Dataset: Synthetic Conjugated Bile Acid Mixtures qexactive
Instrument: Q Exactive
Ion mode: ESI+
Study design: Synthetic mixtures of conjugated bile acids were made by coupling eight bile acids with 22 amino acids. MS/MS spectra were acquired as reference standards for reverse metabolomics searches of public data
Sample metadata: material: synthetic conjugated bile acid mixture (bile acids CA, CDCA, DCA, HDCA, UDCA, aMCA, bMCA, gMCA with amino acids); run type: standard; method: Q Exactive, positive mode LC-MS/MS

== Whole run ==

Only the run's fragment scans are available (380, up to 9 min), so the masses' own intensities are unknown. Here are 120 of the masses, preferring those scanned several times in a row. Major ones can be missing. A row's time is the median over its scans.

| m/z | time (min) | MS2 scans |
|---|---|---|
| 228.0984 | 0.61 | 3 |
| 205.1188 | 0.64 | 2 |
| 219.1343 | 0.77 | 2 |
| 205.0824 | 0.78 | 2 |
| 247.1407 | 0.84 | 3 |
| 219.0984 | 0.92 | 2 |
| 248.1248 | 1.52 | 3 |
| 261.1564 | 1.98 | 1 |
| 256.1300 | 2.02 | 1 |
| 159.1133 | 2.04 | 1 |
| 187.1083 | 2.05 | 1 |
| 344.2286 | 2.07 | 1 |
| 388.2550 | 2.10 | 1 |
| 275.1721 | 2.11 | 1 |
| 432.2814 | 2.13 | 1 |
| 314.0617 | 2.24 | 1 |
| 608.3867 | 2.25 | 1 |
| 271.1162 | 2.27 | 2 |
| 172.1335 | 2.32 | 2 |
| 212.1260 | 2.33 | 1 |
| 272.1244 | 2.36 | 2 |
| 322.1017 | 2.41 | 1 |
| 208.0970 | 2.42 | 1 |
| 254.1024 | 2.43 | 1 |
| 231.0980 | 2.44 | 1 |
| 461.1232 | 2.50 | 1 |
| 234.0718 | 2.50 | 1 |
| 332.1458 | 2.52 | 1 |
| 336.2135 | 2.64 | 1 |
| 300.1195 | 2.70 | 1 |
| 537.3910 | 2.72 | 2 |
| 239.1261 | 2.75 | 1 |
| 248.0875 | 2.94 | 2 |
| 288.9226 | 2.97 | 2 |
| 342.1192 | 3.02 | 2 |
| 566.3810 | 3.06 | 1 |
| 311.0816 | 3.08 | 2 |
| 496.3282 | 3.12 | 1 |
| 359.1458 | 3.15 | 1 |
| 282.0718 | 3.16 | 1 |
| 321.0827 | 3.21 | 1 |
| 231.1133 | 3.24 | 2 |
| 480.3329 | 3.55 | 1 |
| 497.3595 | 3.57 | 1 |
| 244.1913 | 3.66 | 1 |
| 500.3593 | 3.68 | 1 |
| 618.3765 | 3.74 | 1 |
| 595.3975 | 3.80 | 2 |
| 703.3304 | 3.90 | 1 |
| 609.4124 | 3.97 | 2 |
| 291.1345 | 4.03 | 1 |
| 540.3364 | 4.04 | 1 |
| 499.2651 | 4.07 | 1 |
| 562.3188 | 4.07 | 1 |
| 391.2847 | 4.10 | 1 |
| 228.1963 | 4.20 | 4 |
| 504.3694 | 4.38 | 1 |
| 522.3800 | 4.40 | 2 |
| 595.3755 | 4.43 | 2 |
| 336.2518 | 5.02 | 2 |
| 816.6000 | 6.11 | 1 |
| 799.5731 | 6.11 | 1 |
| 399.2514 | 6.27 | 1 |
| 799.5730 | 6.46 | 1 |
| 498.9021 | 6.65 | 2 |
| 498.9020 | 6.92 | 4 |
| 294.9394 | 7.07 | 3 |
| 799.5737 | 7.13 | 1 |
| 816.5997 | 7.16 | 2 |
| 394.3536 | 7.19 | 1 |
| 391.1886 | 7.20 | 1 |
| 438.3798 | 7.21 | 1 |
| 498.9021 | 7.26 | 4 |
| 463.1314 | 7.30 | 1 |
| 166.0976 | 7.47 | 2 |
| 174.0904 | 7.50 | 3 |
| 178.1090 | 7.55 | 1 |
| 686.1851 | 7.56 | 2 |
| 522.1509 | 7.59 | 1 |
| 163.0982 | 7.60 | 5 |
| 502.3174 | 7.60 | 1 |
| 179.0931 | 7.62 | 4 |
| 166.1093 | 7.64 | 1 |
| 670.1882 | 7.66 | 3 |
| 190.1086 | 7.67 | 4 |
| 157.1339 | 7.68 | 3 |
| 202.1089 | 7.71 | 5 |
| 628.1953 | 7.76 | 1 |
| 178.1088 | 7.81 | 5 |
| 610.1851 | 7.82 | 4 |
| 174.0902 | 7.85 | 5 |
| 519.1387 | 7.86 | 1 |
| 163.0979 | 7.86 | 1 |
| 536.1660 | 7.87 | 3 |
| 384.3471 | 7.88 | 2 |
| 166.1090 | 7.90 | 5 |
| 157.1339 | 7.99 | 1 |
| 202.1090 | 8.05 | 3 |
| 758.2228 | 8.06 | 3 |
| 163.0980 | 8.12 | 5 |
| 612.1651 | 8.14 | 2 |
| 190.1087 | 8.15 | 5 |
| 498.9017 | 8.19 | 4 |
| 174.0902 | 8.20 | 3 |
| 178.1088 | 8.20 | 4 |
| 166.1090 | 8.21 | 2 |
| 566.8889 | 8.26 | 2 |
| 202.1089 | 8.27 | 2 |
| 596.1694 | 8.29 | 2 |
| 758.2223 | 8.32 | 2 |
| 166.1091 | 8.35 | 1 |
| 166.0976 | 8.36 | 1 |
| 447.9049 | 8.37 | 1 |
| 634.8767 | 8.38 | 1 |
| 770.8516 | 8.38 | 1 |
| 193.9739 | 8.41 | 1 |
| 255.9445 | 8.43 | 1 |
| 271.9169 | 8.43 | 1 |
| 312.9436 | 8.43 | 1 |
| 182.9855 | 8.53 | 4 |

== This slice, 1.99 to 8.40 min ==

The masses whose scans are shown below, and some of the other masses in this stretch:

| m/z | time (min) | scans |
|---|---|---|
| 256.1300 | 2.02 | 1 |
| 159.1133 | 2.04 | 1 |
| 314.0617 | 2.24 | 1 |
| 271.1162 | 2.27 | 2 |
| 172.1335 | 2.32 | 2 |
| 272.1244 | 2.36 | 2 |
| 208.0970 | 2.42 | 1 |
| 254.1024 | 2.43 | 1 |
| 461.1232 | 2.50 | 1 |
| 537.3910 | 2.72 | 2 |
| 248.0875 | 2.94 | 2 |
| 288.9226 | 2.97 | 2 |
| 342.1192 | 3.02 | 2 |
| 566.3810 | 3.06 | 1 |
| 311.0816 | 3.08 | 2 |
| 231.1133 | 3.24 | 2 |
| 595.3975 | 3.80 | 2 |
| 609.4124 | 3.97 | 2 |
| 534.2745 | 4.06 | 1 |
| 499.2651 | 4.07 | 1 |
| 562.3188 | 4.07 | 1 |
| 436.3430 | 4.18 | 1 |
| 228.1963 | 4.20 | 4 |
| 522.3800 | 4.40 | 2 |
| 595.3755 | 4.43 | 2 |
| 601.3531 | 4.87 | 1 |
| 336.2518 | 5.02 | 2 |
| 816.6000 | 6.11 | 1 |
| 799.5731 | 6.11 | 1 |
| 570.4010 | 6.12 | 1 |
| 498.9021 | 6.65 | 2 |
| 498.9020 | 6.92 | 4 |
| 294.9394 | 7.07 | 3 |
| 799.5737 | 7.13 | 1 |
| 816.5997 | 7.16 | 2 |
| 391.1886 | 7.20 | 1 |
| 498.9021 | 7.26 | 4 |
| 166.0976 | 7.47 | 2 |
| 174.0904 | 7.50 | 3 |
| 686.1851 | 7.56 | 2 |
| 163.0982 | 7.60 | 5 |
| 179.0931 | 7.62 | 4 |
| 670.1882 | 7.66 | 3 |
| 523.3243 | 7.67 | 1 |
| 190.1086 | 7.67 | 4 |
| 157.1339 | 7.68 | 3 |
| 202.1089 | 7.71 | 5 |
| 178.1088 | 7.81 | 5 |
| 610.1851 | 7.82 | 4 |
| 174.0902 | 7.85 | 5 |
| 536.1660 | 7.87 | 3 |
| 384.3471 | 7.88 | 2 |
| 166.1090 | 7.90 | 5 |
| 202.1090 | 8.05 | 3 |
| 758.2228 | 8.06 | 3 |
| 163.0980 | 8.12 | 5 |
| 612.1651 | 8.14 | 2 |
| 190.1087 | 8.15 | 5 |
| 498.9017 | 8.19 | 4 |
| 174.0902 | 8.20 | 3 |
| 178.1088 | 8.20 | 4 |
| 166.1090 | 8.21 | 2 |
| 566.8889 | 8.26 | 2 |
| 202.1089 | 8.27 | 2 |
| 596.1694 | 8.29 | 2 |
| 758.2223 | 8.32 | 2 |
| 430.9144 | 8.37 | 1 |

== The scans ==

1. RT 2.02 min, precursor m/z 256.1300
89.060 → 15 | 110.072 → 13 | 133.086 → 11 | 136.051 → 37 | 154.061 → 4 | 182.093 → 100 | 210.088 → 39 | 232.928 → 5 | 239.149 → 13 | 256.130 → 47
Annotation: Ion formula probably C11H18N3O4+.
Candidates for C11H17N3O4 [M+H]+, with the chance of each:
  CCOC(=O)NC(Cc1cnc[nH]1)C(=O)OCC (in silico) (0.15)
  not listed (0.85)
Peak formulas, by exact mass:
  m/z 89.060 C4H9O2+
  m/z 110.072 C5H8N3+
  m/z 133.086 C6H13O3+
  m/z 136.051 C6H6N3O+
  m/z 182.093 C8H12N3O2+ (C3H6O2 lost)
  m/z 210.088 C9H12N3O3+ (C2H6O lost)
  m/z 256.130 C11H18N3O4+ precursor

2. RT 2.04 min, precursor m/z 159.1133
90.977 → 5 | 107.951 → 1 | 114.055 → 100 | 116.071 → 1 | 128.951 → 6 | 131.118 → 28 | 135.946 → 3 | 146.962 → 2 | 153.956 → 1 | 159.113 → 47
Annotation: C7H15N2O2+; most likely C7H14N2O2 as [M+H]+. No structure assigned.
Peak formulas, by exact mass:
  m/z 114.055 C5H8NO2+ (C2H7N lost)
  m/z 131.118 C6H15N2O+ (CO lost)
  m/z 159.113 C7H15N2O2+ precursor

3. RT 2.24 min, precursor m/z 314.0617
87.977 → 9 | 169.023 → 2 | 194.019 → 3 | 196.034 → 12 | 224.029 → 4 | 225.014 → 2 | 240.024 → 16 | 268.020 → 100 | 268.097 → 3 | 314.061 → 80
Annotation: Losses from the precursor: C2H6O to 268.020. Tentative formulas, best first: C7H18NNaO9P+, score 0.48. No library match.

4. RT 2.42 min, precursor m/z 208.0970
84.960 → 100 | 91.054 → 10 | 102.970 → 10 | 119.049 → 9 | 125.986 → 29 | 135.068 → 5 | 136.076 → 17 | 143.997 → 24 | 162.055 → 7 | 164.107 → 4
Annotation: Ion formula C11H14NO3+; adduct and structure open. Possibly formed in the source. Some main peaks are unassigned, so the spectrum may be mixed.

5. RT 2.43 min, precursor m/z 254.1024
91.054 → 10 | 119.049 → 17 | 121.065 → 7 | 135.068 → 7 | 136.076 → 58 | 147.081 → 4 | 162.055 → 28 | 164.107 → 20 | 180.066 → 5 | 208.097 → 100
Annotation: C12H16NO5+; most likely C12H15NO5 as [M+H]+. No structure assigned.
Candidates for C12H15NO5 [M+H]+, with the chance of each:
  N-Lactoyl-tyrosine (N-Lac-Tyr), CC(O)C(=O)NC(Cc1ccc(O)cc1)C(=O)O (0.14)
  not listed (0.86)
Peak formulas, by exact mass:
  m/z 91.054 C7H7+
  m/z 119.049 C8H7O+
  m/z 121.065 C8H9O+
  m/z 136.076 C8H10NO+
  m/z 147.081 C10H11O+
  m/z 162.055 C9H8NO2+ (C3H8O3 lost)
  m/z 164.107 C10H14NO+ (C2H2O4 lost)
  m/z 180.066 C9H10NO3+ (C3H6O2 lost)
  m/z 208.097 C11H14NO3+ (CH2O2 lost)

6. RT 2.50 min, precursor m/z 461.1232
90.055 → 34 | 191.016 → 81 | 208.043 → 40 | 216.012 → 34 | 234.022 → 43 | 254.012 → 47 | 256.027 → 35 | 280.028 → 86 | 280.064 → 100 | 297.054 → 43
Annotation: Tentative formulas, best first: C18H25N2O10S+, score 0.85. If right, neutral C18H24N2O10S, [M+H]+. Under C18H25N2O10S+: assigned product ions: 297.054 C12H13N2O5S+, 280.064 C13H14NO4S+, 280.028 C12H10NO5S+, 256.027 C10H10NO5S+, 254.012 C10H8NO5S+, 234.022 C11H8NO3S+, 216.012 C11H6NO2S+, 208.043 C10H10NO2S+, 191.016 C10H7O2S+, 90.055 C3H8NO2+. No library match.

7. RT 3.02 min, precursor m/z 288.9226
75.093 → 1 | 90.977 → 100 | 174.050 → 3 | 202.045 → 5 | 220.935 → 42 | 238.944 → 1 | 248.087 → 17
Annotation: Reads as inorganic or metal-containing ion.

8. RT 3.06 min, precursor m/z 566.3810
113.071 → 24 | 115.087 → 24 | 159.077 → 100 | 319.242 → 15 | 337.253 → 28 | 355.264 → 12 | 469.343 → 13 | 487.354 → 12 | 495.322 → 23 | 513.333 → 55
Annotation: Likely Citrulline-CA, CC(CCC(=O)NC(CCCNC(N)=O)C(=O)O)C1CCC2C3C(O)CC4CC(O)CCC4(C)C3CC(O)C12C or a close isomer (C30H51N3O7, [M+H]+).
Peak formulas, by exact mass:
  m/z 113.071 C5H9N2O+
  m/z 115.087 C5H11N2O+
  m/z 159.077 C6H11N2O3+
  m/z 355.264 C24H35O2+
  m/z 469.343 C29H45N2O3+
  m/z 487.354 C29H47N2O4+ (CH5NO3 lost)
  m/z 495.322 C30H43N2O4+
  m/z 513.333 C30H45N2O5+ (2 H2O + NH3 lost)

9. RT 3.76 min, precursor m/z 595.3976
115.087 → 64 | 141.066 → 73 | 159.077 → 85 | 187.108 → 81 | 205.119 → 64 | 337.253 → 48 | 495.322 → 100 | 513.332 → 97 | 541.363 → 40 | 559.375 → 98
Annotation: C32H55N2O8+; most likely C32H54N2O8 as [M+H]+. No structure assigned. Likely class: Steroids and steroid derivatives.
Peak formulas, by exact mass:
  m/z 115.087 C5H11N2O+
  m/z 141.066 C6H9N2O2+
  m/z 159.077 C6H11N2O3+
  m/z 187.108 C8H15N2O3+
  m/z 205.119 C8H17N2O4+
  m/z 495.322 C30H43N2O4+
  m/z 513.332 C30H45N2O5+
  m/z 541.363 C32H49N2O5+ (3 H2O lost)
  m/z 559.375 C32H51N2O6+ (2 H2O lost)

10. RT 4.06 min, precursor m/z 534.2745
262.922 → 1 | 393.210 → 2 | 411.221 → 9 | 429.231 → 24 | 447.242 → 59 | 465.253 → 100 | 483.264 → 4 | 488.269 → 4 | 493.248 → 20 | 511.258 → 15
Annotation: Tentative formulas, best first: C25H44NO9S+, score 0.67. Under C25H44NO9S+: assigned product ions: 493.248 C23H41O9S+, 465.253 C22H41O8S+, 447.242 C22H39O7S+, 429.231 C22H37O6S+, 411.221 C22H35O5S+. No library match.

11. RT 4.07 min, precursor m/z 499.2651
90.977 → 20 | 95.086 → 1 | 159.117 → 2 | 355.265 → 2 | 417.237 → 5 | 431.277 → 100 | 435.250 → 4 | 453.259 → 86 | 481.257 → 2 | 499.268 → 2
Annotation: Losses from the precursor: CH2O2 to 453.259. Formula: undetermined. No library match.

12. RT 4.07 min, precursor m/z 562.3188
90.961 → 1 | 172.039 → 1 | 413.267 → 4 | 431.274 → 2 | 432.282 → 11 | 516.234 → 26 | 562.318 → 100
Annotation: C29H49NNaO6S+; most likely C29H49NO6S as [M+Na]+. No structure assigned.

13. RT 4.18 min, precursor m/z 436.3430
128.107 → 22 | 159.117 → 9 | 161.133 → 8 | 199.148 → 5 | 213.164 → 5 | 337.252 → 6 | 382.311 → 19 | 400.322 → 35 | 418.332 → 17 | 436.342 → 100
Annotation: C26H46NO4+; most likely C26H45NO4 as [M+H]+. No structure assigned.
Candidates for C26H45NO4 [M+H]+, with the chance of each:
  CC(CCC(=O)N(C)C)C1CCC2C3C(O)C(O)C4CC(O)CCC4(C)C3CCC12C (in silico) (0.20)
  CC(CCC(=O)OCCN)C1CCC2C3CC(O)C4CC(O)CCC4(C)C3CCC12C (0.06)
  CCNC(=O)CCC(C)C1CCC2C3C(O)C(O)C4CC(O)CCC4(C)C3CCC12C (0.04)
  not listed (0.70)
Peak formulas, by exact mass:
  m/z 128.107 C7H14NO+
  m/z 159.117 C12H15+
  m/z 161.133 C12H17+
  m/z 199.148 C15H19+
  m/z 213.164 C16H21+
  m/z 382.311 C26H40NO+ (3 H2O lost)
  m/z 400.322 C26H42NO2+ (2 H2O lost)
  m/z 418.332 C26H44NO3+ (H2O lost)
  m/z 436.342 C26H46NO4+ precursor

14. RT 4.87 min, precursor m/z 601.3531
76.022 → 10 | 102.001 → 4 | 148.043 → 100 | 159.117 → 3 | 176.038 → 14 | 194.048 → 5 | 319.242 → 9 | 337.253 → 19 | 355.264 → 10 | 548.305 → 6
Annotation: Tentative formulas, best first: C30H53N2O8S+, score 0.13. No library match.

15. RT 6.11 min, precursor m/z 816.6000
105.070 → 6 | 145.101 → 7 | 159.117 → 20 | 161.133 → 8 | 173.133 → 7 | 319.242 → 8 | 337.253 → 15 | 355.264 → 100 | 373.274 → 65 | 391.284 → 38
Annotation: Tentatively CC(CCC(=O)OC1CCC2(C)C(C1)CC(O)C1C2CC(O)C2(C)C(C(C)CCC(=O)O)CCC12)C1CCC2C3C(O)CC4CC(O)CCC4(C)C3CC(O)C12C or a related isomer (C48H78O9, [M+NH4]+). Likely class: Steroids and steroid derivatives.
Candidates for C48H78O9 [M+NH4]+, with the chance of each:
  CC(CCC(=O)OC1CCC2(C)C(C1)CC(O)C1C2CC(O)C2(C)C(C(C)CCC(=O)O)CCC12)C1CCC2C3C(O)CC4CC(O)CCC4(C)C3CC(O)C12C (0.29)
  CC(CCC(=O)OC(=O)CCC(C)C1CCC2C3C(O)CC4CC(O)CCC4(C)C3CC(O)C12C)C1CCC2C3C(O)CC4CC(O)CCC4(C)C3CC(O)C12C (0.09)
  CC(CCC(=O)O)C1CCC2C3C(O)CC4CCCC(C5CC(O)CC6CC(O)C7C8CCC(C(C)CCC(=O)O)C8(C)C(O)CC7C65C)C4(C)C3CC(O)C12C (0.04)
  not listed (0.58)
Peak formulas, by exact mass:
  m/z 105.070 C8H9+
  m/z 145.101 C11H13+
  m/z 159.117 C12H15+
  m/z 161.133 C12H17+
  m/z 173.133 C13H17+
  m/z 319.242 C24H31+
  m/z 337.253 C24H33O+
  m/z 355.264 C24H35O2+
  m/z 373.274 C24H37O3+
  m/z 391.284 C24H39O4+

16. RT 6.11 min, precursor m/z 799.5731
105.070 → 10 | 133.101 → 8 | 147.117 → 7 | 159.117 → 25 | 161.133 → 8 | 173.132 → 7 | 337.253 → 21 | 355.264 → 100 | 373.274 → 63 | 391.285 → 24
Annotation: Elutes with scan 15, and together they fit one molecule, C48H78O9, as [M+NH4]+ there and [M+H]+ here. That would make the ion C48H79O9+.
Peak formulas, by exact mass:
  m/z 105.070 C8H9+
  m/z 133.101 C10H13+
  m/z 147.117 C11H15+
  m/z 159.117 C12H15+
  m/z 161.133 C12H17+
  m/z 173.132 C13H17+
  m/z 337.253 C24H33O+
  m/z 355.264 C24H35O2+
  m/z 373.274 C24H37O3+
  m/z 391.285 C24H39O4+

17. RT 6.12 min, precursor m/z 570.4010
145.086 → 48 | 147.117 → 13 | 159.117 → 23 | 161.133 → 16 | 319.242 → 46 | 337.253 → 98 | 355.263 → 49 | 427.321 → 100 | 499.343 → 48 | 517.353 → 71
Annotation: Ion formula probably C31H56NO8+.
Peak formulas, by exact mass:
  m/z 145.086 C7H13O3+
  m/z 147.117 C11H15+
  m/z 159.117 C12H15+
  m/z 161.133 C12H17+
  m/z 427.321 C28H43O3+
  m/z 499.343 C31H47O5+
  m/z 517.353 C31H49O6+ (2 H2O + NH3 lost)

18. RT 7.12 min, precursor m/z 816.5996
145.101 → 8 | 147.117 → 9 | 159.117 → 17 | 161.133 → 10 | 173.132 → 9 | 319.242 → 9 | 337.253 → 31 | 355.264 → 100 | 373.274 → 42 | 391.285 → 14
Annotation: Tentatively CC(CCC(=O)OC1CCC2(C)C(C1)CC(O)C1C2CC(O)C2(C)C(C(C)CCC(=O)O)CCC12)C1CCC2C3C(O)CC4CC(O)CCC4(C)C3CC(O)C12C or a related isomer (C48H78O9, [M+NH4]+).
Candidates for C48H78O9 [M+NH4]+, with the chance of each:
  CC(CCC(=O)OC1CCC2(C)C(C1)CC(O)C1C2CC(O)C2(C)C(C(C)CCC(=O)O)CCC12)C1CCC2C3C(O)CC4CC(O)CCC4(C)C3CC(O)C12C (0.29)
  CC(CCC(=O)OC(=O)CCC(C)C1CCC2C3C(O)CC4CC(O)CCC4(C)C3CC(O)C12C)C1CCC2C3C(O)CC4CC(O)CCC4(C)C3CC(O)C12C (0.09)
  CC(CCC(=O)O)C1CCC2C3C(O)CC4CCCC(C5CC(O)CC6CC(O)C7C8CCC(C(C)CCC(=O)O)C8(C)C(O)CC7C65C)C4(C)C3CC(O)C12C (0.04)
  not listed (0.58)
Peak formulas, by exact mass:
  m/z 145.101 C11H13+
  m/z 147.117 C11H15+
  m/z 159.117 C12H15+
  m/z 161.133 C12H17+
  m/z 173.132 C13H17+
  m/z 319.242 C24H31+
  m/z 337.253 C24H33O+
  m/z 355.264 C24H35O2+
  m/z 373.274 C24H37O3+
  m/z 391.285 C24H39O4+

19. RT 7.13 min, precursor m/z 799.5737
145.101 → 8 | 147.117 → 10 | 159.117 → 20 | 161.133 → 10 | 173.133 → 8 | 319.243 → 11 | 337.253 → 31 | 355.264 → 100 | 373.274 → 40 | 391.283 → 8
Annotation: Comes out with scan 18, and together they fit one molecule, C48H78O9, as [M+NH4]+ there and [M+H]+ here. The ion is then C48H79O9+.
Peak formulas, by exact mass:
  m/z 145.101 C11H13+
  m/z 147.117 C11H15+
  m/z 159.117 C12H15+
  m/z 161.133 C12H17+
  m/z 173.133 C13H17+
  m/z 319.243 C24H31+
  m/z 337.253 C24H33O+
  m/z 355.264 C24H35O2+
  m/z 373.274 C24H37O3+

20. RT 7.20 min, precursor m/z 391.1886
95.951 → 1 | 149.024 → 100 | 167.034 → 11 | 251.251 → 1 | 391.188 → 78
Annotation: C23H28NaO4+; most likely C23H28O4 as [M+Na]+. No structure assigned. This ion alone may not settle the call.
Peak formulas, by exact mass:
  m/z 149.024 C8H5O3+
  m/z 167.034 C8H7O4+
  m/z 391.188 C23H28NaO4+ precursor

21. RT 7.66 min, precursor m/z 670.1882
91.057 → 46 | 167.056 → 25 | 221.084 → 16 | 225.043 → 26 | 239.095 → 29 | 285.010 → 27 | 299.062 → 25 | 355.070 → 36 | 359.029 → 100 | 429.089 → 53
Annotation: Reads as siloxane background ion.

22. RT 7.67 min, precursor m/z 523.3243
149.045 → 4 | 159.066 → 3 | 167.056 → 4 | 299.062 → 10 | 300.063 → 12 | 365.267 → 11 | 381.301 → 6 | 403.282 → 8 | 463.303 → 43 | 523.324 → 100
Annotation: Losses from the precursor: C2H4O2 to 463.303. Fragments with one fitting formula: 159.066 C7H11O4+, 149.045 C5H9O5+. Formula: undetermined. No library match.

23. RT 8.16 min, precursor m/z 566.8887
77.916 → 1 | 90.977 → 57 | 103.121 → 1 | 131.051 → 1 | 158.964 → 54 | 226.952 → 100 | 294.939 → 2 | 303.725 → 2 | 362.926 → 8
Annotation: Reads as salt cluster ion.

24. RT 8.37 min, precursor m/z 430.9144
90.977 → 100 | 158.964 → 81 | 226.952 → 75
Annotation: Reads as salt cluster ion.

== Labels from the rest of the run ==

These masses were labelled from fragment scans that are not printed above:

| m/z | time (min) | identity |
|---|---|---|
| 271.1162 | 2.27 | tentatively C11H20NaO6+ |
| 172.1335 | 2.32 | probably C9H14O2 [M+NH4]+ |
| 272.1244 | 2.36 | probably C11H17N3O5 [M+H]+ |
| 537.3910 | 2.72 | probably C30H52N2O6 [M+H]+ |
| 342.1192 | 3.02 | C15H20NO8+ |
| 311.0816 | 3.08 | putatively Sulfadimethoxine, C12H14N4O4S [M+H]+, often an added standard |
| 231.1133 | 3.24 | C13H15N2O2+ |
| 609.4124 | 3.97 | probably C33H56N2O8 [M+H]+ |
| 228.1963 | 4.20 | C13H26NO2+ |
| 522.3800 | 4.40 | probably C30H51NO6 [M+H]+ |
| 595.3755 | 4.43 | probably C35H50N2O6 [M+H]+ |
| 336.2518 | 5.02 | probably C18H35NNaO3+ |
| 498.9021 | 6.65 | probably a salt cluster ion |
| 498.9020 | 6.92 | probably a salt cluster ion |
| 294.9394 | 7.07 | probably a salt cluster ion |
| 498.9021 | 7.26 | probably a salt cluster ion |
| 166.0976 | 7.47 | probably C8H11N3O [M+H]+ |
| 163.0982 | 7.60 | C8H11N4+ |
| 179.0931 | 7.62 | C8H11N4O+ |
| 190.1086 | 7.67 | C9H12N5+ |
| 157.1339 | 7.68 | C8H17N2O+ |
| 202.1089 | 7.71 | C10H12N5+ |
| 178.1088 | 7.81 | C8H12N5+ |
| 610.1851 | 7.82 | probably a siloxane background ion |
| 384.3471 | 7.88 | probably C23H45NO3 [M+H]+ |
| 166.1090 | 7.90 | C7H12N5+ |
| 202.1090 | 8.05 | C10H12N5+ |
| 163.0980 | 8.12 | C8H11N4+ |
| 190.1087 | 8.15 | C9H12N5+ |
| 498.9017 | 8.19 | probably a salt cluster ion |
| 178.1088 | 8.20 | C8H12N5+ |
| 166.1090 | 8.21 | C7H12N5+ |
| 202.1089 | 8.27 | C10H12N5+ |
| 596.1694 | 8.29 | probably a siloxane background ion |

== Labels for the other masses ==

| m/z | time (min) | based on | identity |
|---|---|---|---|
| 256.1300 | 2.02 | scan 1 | tentatively C11H18N3O4+ |
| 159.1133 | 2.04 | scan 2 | probably C7H14N2O2 [M+H]+ |
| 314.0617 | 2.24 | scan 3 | unassigned |
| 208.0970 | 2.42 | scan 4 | probably C11H14NO3+ (the spectrum may be mixed) |
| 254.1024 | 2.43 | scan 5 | probably C12H15NO5 [M+H]+ |
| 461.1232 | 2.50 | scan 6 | unassigned |
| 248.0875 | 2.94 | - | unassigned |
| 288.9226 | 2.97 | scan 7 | probably an inorganic or metal-containing ion |
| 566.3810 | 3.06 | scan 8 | likely Citrulline-CA or an isomer, C30H51N3O7 [M+H]+ |
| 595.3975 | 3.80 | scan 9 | probably C32H54N2O8 [M+H]+ |
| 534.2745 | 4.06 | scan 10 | unassigned |
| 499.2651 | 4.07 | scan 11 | unassigned |
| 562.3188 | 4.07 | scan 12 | probably C29H49NO6S [M+Na]+ |
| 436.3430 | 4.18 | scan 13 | probably C26H45NO4 [M+H]+ |
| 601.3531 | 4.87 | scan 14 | unassigned |
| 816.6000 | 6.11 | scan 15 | tentatively CC(CCC(=O)OC1CCC2(C)C(C1)CC(O)C1C2CC(O)C2(C)C(C(C)CCC(=O)O)CCC12)C1CCC2C3C(O)CC4CC(O)CCC4(C)C3CC(O)C12C or an isomer, C48H78O9 [M+NH4]+ |
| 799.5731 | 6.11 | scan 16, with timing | probably [M+H]+ of the molecule that gives 816.6000 (C48H78O9) |
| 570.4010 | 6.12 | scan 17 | tentatively C31H56NO8+ |
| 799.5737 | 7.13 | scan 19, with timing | probably [M+H]+ of the molecule that gives 816.5997 (C48H78O9) |
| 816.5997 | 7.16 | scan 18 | tentatively CC(CCC(=O)OC1CCC2(C)C(C1)CC(O)C1C2CC(O)C2(C)C(C(C)CCC(=O)O)CCC12)C1CCC2C3C(O)CC4CC(O)CCC4(C)C3CC(O)C12C or an isomer, C48H78O9 [M+NH4]+ |
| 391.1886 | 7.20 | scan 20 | probably C23H28O4 [M+Na]+ |
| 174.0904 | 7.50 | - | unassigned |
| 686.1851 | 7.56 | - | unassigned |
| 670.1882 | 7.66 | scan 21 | probably a siloxane background ion |
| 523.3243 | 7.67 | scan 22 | unassigned |
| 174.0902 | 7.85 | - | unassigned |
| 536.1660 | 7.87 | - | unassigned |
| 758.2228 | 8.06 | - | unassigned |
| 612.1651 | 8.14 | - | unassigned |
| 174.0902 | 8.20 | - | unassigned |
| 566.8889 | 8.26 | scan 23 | probably a salt cluster ion |
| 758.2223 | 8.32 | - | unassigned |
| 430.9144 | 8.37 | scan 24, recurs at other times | probably a salt cluster ion (perhaps background, or a peak's tail) |

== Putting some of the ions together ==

- At 6.11 min, 2 masses probably come from one molecule, tentatively CC(CCC(=O)OC1CCC2(C)C(C1)CC(O)C1C2CC(O)C2(C)C(C(C)CCC(=O)O)CCC12)C1CCC2C3C(O)CC4CC(O)CCC4(C)C3CC(O)C12C or an isomer (C48H78O9): 816.6000 [M+NH4]+ and 799.5731 [M+H]+.
- At 7.16 min, 2 masses probably come from one molecule, tentatively CC(CCC(=O)OC1CCC2(C)C(C1)CC(O)C1C2CC(O)C2(C)C(C(C)CCC(=O)O)CCC12)C1CCC2C3C(O)CC4CC(O)CCC4(C)C3CC(O)C12C or an isomer (C48H78O9): 816.5997 [M+NH4]+ and 799.5737 [M+H]+.